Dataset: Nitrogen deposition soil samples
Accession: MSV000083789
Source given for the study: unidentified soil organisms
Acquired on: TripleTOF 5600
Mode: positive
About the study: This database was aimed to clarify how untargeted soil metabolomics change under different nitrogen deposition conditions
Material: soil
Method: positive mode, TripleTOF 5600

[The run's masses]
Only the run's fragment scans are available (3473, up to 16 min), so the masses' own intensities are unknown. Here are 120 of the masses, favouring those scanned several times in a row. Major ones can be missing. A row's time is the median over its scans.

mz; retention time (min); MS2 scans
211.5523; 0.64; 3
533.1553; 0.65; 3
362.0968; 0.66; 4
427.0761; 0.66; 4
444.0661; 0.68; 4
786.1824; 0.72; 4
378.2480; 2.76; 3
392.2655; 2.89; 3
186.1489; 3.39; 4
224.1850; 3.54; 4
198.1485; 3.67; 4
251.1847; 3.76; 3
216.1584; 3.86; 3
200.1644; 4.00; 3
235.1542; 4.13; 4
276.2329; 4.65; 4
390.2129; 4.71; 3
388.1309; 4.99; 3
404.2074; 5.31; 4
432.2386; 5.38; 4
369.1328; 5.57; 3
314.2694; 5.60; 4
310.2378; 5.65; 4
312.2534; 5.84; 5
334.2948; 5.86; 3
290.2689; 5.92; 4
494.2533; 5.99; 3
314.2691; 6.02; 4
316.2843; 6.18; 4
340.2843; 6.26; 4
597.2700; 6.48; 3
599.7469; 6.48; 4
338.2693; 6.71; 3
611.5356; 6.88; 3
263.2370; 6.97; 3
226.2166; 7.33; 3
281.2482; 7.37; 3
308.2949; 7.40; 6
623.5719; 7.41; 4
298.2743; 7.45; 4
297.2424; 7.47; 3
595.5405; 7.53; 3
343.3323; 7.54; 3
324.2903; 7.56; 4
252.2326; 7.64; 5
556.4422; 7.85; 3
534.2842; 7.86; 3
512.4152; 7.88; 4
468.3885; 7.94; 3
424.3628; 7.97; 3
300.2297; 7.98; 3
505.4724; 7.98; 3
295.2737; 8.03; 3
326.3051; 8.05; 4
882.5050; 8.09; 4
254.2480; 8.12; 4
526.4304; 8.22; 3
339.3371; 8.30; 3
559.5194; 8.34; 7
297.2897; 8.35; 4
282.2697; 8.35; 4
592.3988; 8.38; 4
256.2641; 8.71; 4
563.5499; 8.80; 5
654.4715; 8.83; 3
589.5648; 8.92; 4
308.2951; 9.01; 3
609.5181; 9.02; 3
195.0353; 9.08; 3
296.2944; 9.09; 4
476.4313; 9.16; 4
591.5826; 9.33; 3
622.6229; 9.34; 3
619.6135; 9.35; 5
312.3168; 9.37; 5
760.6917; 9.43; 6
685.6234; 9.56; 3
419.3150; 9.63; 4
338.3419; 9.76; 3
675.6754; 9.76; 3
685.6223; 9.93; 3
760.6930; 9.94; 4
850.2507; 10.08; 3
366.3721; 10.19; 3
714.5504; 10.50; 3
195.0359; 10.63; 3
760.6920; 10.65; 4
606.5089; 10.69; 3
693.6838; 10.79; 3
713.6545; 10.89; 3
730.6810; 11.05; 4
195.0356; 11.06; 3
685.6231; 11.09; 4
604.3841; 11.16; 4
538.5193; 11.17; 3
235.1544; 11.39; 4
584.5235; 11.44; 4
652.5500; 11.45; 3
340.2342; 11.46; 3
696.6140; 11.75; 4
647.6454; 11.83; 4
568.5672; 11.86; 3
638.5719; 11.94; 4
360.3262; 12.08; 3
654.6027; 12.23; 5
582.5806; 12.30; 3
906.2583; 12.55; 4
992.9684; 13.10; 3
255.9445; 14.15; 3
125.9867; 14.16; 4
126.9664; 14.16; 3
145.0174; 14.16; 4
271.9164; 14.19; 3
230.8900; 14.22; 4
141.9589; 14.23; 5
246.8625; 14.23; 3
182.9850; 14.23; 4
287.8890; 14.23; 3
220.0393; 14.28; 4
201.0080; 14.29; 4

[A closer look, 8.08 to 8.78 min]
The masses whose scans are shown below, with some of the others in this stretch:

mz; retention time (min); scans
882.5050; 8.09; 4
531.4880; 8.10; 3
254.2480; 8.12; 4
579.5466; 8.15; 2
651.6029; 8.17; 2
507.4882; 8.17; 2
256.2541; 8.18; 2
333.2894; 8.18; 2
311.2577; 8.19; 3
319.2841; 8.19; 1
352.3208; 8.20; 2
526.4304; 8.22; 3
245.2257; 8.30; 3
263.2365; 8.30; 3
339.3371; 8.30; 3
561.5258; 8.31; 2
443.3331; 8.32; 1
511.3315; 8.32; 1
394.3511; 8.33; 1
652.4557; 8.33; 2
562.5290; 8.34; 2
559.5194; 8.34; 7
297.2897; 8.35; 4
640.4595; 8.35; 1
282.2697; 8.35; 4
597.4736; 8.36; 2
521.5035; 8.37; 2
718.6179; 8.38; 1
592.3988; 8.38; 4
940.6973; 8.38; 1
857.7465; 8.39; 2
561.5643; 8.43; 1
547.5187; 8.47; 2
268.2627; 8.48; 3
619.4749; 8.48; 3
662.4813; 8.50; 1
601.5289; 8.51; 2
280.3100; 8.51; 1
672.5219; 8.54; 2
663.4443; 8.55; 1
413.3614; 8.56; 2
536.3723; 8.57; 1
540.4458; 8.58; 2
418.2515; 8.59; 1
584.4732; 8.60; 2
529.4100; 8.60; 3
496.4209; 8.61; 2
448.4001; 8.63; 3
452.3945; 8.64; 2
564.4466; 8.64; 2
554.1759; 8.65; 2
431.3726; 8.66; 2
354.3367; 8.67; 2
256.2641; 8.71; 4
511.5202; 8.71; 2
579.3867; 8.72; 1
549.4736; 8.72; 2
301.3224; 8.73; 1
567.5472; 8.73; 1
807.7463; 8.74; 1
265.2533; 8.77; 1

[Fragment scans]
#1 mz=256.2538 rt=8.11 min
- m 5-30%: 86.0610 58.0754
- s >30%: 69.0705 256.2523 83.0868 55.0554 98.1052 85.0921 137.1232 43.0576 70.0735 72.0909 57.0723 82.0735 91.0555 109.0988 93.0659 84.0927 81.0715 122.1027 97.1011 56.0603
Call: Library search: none. No confident formula. Fragments with one fitting formula: 55.0554 C4H7+.

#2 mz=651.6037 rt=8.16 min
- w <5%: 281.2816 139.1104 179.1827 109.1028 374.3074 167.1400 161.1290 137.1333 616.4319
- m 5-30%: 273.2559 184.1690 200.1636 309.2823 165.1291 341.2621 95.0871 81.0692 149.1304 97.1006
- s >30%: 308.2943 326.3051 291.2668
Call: Ion formula probably C40H79N2O4+. Estimated probability 0.84.
Peaks:
81.0692: C6H9+
97.1006: C7H13+
184.1690: C11H22NO+
200.1636: C11H22NO2+
273.2559: C20H33+
291.2668: C20H35O+
308.2943: C20H38NO+
326.3051: C20H40NO2+

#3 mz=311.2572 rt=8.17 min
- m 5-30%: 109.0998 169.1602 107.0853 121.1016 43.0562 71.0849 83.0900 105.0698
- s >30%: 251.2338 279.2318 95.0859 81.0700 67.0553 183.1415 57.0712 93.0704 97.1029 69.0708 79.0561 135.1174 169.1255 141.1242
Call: The ion is C19H35O3+.

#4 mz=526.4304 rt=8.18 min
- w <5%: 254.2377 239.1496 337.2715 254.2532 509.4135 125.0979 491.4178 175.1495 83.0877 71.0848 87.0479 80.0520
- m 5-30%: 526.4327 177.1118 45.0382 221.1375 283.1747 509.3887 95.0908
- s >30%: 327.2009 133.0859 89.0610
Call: Likely formula C27H56O8 ([M+NH4]+, ion C27H60NO8+). Estimated probability 0.87. Likely class: Organooxygen compounds.
Peaks:
239.1496: C10H23O6+
283.1747: C12H27O7+
327.2009: C14H31O8+ (C13H29N lost)
526.4327: precursor

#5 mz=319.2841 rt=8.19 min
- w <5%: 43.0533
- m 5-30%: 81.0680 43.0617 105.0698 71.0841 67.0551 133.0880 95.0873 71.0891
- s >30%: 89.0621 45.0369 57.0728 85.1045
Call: The ion is C18H39O4+. A better scan would help confirm this. Much of the strong signal is not assigned to this ion.

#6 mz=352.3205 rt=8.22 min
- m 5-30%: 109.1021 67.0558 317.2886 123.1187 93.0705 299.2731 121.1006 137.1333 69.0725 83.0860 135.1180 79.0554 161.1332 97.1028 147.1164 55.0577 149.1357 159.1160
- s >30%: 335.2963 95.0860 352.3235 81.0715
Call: The ion is C22H42NO2+. Estimated probability 1.00.
Peaks:
83.0860: C6H11+
93.0705: C7H9+
95.0860: C7H11+
109.1021: C8H13+
121.1006: C9H13+
135.1180: C10H15+
137.1333: C10H17+
147.1164: C11H15+
159.1160: C12H15+
161.1332: C12H17+
299.2731: C22H35+ (2 H2O + NH3 lost)
335.2963: C22H39O2+ (NH3 lost)
352.3235: precursor

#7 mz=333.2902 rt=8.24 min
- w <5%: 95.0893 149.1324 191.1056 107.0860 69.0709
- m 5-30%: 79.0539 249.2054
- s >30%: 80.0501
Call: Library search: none. Formula candidates: C21H37N2O+ 0.86. Top candidate: [M+H]+ of C21H36N2O. Assuming C21H37N2O+: fragments: 149.1324 C11H17+, 80.0501 C5H6N+, 79.0539 C6H7+.

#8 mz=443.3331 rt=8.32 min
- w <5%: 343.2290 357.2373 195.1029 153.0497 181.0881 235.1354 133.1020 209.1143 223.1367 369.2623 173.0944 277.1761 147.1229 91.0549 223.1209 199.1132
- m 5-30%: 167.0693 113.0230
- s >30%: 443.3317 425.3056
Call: The ion is C23H48NaO6+. Another ion of the same compound would help confirm this.

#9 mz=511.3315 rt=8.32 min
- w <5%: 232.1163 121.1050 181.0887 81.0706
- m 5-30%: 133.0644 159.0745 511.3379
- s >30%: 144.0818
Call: Ion formula probably C34H43N2O2+. Estimated probability 0.51.
Candidates for C34H42N2O2 [M+H]+, with the chance of each:
chaetoglobosin-510, CCC1C(C)=CC2C=CCC(C)C=C(C)CCC=CC(=O)C23C(O)=NC(C(C)c2c[nH]c4ccccc24)C13 (0.14)
none of these (0.86)
Peaks:
133.0644: C9H9O+
144.0818: C10H10N+
511.3379: precursor

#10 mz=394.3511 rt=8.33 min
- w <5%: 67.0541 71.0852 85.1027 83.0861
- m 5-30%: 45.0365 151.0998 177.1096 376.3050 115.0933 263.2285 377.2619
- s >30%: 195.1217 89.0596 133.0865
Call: Likely formula C21H44O5 ([M+NH4]+, ion C21H48NO5+). Estimated probability 0.96.
Candidates for C21H44O5 [M+NH4]+, with the chance of each:
2-[2-[2-(2-tridecoxyethoxy)ethoxy]ethoxy]ethanol, CCCCCCCCCCCCCOCCOCCOCCOCCO (0.13)
2-[2-[2-(2-tridecan-7-yloxyethoxy)ethoxy]ethoxy]ethanol, CCCCCCC(CCCCCC)OCCOCCOCCOCCO (0.06)
CCCCCCCCCCCC(C)OCCOCCOCCOCCO (in silico) (0.04)
none of these (0.77)
Peaks:
195.1217: C8H19O5+ (C13H29N lost)

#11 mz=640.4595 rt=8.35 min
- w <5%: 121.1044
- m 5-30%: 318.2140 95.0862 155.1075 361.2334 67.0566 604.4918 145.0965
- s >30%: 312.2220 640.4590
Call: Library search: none. No confident formula. Fragments with one fitting formula: 155.1075 C9H15O2+, 145.0965 C6H13N2O2+, 95.0862 C7H11+.

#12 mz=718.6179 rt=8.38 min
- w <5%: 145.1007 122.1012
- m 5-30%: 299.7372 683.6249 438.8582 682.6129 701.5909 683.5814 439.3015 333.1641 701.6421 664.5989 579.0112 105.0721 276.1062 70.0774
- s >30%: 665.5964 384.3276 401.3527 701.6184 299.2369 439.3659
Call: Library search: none. No confident formula. Precursor loses NH3 to 701.5909, H2O + NH3 to 683.5814.

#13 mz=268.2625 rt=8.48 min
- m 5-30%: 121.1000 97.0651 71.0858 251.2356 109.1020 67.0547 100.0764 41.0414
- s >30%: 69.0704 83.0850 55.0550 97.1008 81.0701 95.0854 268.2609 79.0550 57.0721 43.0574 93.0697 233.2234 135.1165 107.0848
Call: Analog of FA 18:1 amide; mass difference -14.0157, -CH2. That gives C17H33NO ([M+H]+). Likely change: one CH2 fewer (demethylated form or lower homolog).
Peaks:
55.0550: C4H7+
67.0547: C5H7+
69.0704: C5H9+ (C12H25NO lost)
71.0858: C5H11+ (C12H23NO lost)
79.0550: C6H7+
81.0701: C6H9+ (C11H25NO lost)
83.0850: C6H11+ (C11H23NO lost)
93.0697: C7H9+
95.0854: C7H11+ (C10H23NO lost)
97.0651: C6H9O+ (C11H25N lost)
97.1008: C7H13+ (C10H21NO lost)
100.0764: C5H10NO+ (C12H24 lost)
107.0848: C8H11+
109.1020: C8H13+ (C9H21NO lost)
135.1165: C10H15+
251.2356: C17H31O+ (NH3 lost)
268.2609: precursor

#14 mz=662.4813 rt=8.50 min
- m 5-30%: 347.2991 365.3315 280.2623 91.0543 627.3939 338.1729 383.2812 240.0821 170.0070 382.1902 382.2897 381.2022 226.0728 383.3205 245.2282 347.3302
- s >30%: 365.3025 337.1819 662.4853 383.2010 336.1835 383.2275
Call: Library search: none. No confident formula. Fragments with one fitting formula: 91.0543 C7H7+.

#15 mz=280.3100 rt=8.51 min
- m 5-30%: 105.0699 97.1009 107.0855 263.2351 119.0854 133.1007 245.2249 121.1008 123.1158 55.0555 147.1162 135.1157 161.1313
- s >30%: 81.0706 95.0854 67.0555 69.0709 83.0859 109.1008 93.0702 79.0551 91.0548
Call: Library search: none. No confident formula. Fragments with one fitting formula: 79.0551 C6H7+, 69.0709 C5H9+.

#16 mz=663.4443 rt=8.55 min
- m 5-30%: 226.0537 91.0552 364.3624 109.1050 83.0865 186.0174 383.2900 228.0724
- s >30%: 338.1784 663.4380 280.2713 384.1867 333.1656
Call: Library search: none. No confident formula. Fragments with one fitting formula: 91.0552 C7H7+, 83.0865 C6H11+.

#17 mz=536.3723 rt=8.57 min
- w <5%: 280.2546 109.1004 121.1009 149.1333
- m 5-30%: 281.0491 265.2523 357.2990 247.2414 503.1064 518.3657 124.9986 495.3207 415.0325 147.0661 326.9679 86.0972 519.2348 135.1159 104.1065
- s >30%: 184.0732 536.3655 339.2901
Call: Fragments are those of a lysophosphatidylcholine. Mass fits LPC 19:1, C27H54NO7P, as [M+H]+.
Peaks:
86.0972: C5H12N+
104.1065: C5H14NO+
109.1004: C8H13+
121.1009: C9H13+
135.1159: C10H15+
147.0661: C6H11O4+
149.1333: C11H17+
184.0732: C5H15NO4P+
247.2414: C18H31+
265.2523: C18H33O+
339.2901: C21H39O3+ (C6H16NO4P lost)
357.2990: C21H41O4+ (C6H14NO3P lost)
536.3655: precursor

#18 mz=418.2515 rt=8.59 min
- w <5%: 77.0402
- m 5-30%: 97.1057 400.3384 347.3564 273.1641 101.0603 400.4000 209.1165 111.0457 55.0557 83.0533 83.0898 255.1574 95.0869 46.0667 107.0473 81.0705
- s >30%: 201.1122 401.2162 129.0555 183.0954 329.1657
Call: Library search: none. No confident formula. Fragments with one fitting formula: 129.0555 C6H9O3+, 101.0603 C5H9O2+, 81.0705 C6H9+.

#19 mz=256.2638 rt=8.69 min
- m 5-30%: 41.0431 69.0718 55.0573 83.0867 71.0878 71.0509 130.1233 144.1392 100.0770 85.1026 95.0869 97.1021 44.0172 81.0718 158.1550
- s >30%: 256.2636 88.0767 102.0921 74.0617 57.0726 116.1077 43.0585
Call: Tentatively Palmitamide, CCCCCCCCCCCCCCCC(N)=O or a related isomer (C16H33NO, [M+H]+). Estimated probability 0.60. Likely class: Fatty Acyls. A better scan would help confirm this.
Candidates for C16H33NO [M+H]+, with the chance of each:
Palmitamide, CCCCCCCCCCCCCCCC(N)=O (0.39)
none of these (0.61)
Peaks:
83.0867: C6H11+ (C10H23NO lost)
88.0767: C4H10NO+ (C12H24 lost)
97.1021: C7H13+ (C9H21NO lost)
102.0921: C5H12NO+ (C11H22 lost)
116.1077: C6H14NO+ (C10H20 lost)
130.1233: C7H16NO+ (C9H18 lost)
144.1392: C8H18NO+ (C8H16 lost)
158.1550: C9H20NO+ (C7H14 lost)
256.2636: precursor

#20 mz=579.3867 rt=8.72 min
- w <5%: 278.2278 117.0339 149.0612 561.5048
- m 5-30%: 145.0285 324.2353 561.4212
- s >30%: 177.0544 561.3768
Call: Likely formula C33H54O8 ([M+H]+, ion C33H55O8+). Estimated probability 0.97.
Candidates for C33H54O8 [M+H]+, with the chance of each:
COc1cc(C=CC(=O)OCCCCCCCCCCCCCCCCCCCC(=O)OCC(O)CO)ccc1O (in silico) (0.20)
none of these (0.80)
Peaks:
117.0339: C8H5O+
145.0285: C9H5O2+
177.0544: C10H9O3+
561.3768: C33H53O7+ (H2O lost)

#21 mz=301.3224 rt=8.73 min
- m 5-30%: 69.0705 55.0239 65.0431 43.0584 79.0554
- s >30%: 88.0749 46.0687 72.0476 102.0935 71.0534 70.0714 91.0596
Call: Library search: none. No confident formula. Fragments with one fitting formula: 88.0749 C4H10NO+, 69.0705 C5H9+.

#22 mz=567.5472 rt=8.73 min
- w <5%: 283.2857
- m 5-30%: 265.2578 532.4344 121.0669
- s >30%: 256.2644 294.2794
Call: A weak lead: Cer 35:2;O2, C35H67NO3, [M+NH4]+. Estimated probability 0.63.
Peaks:
256.2644: C16H34NO+
294.2794: C19H36NO+

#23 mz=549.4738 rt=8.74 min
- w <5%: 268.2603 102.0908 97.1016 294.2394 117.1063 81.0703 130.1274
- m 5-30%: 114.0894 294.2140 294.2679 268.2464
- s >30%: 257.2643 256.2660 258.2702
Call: Elutes with scan 19, and the two masses fit one molecule, C16H33NO, as [M+H]+ there and [2M+K]+ here. The ion is then C32H66KN2O2+.

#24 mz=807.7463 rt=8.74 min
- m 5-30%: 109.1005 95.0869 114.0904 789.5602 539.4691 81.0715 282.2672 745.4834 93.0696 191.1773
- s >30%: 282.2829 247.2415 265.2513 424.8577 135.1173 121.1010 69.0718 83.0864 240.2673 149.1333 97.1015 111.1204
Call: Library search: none. No confident formula. Fragments with one fitting formula: 149.1333 C11H17+, 135.1173 C10H15+, 121.1010 C9H13+, 97.1015 C7H13+, 93.0696 C7H9+, 83.0864 C6H11+.

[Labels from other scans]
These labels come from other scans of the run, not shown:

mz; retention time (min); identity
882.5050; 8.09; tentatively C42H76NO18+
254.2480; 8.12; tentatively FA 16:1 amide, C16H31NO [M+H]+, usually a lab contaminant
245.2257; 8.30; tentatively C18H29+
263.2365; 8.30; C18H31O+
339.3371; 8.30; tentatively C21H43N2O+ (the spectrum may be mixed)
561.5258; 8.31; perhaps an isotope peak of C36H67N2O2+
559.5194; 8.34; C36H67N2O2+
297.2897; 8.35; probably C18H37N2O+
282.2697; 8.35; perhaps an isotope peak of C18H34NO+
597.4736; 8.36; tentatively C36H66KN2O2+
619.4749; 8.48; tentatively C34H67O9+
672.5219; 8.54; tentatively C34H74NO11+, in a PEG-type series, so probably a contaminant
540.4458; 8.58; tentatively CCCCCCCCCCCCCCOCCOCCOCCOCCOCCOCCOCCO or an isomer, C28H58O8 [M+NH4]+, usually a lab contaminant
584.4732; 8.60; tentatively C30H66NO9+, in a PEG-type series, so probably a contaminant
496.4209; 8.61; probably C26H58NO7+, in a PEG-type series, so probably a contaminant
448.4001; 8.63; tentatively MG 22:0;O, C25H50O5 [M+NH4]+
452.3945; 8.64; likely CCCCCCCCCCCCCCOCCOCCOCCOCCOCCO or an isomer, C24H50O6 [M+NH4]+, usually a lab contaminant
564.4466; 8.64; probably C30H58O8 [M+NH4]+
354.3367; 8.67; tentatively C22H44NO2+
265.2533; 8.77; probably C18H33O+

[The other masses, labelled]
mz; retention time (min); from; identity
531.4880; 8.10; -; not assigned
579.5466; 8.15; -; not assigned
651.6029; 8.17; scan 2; tentatively C40H79N2O4+
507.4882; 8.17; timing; probably [2M+H]+ of the molecule that gives 254.2480 (tentatively FA 16:1 amide), usually a lab contaminant
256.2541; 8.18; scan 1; not assigned
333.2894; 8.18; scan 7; not assigned
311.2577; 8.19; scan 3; probably C19H35O3+
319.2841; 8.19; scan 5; probably C18H39O4+ (the spectrum may be mixed)
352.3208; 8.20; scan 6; C22H42NO2+
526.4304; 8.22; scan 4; probably C27H56O8 [M+NH4]+
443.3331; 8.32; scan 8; probably C23H48NaO6+
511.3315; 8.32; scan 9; tentatively C34H43N2O2+
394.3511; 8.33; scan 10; probably C21H44O5 [M+NH4]+
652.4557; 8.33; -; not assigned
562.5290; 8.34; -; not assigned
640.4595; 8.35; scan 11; not assigned
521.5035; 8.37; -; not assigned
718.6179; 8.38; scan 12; not assigned
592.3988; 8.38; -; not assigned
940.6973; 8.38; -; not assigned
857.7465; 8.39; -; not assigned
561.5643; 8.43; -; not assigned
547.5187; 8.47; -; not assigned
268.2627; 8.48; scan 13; probably C17H33NO [M+H]+
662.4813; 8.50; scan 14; not assigned
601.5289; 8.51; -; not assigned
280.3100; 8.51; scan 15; not assigned
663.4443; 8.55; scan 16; not assigned
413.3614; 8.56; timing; probably [M+H-H2O]+ of the molecule that gives 448.4001 (tentatively MG 22:0;O)
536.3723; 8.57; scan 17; LPC 19:1, C27H54NO7P [M+H]+
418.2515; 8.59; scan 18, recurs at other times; not assigned (perhaps background, or a peak's tail)
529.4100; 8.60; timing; probably [M+H-H2O]+ of the molecule that gives 564.4466 (C30H58O8)
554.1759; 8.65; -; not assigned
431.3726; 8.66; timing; probably [M+H]+ of the molecule that gives 448.4001 (tentatively MG 22:0;O)
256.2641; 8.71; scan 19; tentatively Palmitamide or an isomer, C16H33NO [M+H]+, usually a lab contaminant
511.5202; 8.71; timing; probably [2M+H]+ of the molecule that gives 256.2641 (tentatively Palmitamide or an isomer), usually a lab contaminant
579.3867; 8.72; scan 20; probably C33H54O8 [M+H]+
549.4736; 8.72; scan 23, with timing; probably [2M+K]+ of the molecule that gives 256.2641 (tentatively Palmitamide or an isomer), usually a lab contaminant
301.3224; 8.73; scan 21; not assigned
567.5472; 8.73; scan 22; tentatively Cer 35:2;O2, C35H67NO3 [M+NH4]+
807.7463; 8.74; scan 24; not assigned

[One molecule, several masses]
- At 8.12 min, 2 masses probably come from one molecule, tentatively FA 16:1 amide (C16H31NO), usually a lab contaminant: 254.2480 [M+H]+ and 507.4882 [2M+H]+.
- At 8.63 min, 3 masses probably come from one molecule, tentatively MG 22:0;O (C25H50O5): 448.4001 [M+NH4]+, 431.3726 [M+H]+ and 413.3614 [M+H-H2O]+.
- At 8.64 min, 2 masses probably come from one molecule, C30H58O8: 564.4466 [M+NH4]+ and 529.4100 [M+H-H2O]+.
- At 8.71 min, 3 masses probably come from one molecule, tentatively Palmitamide or an isomer (C16H33NO), usually a lab contaminant: 256.2641 [M+H]+, 511.5202 [2M+H]+ and 549.4736 [2M+K]+.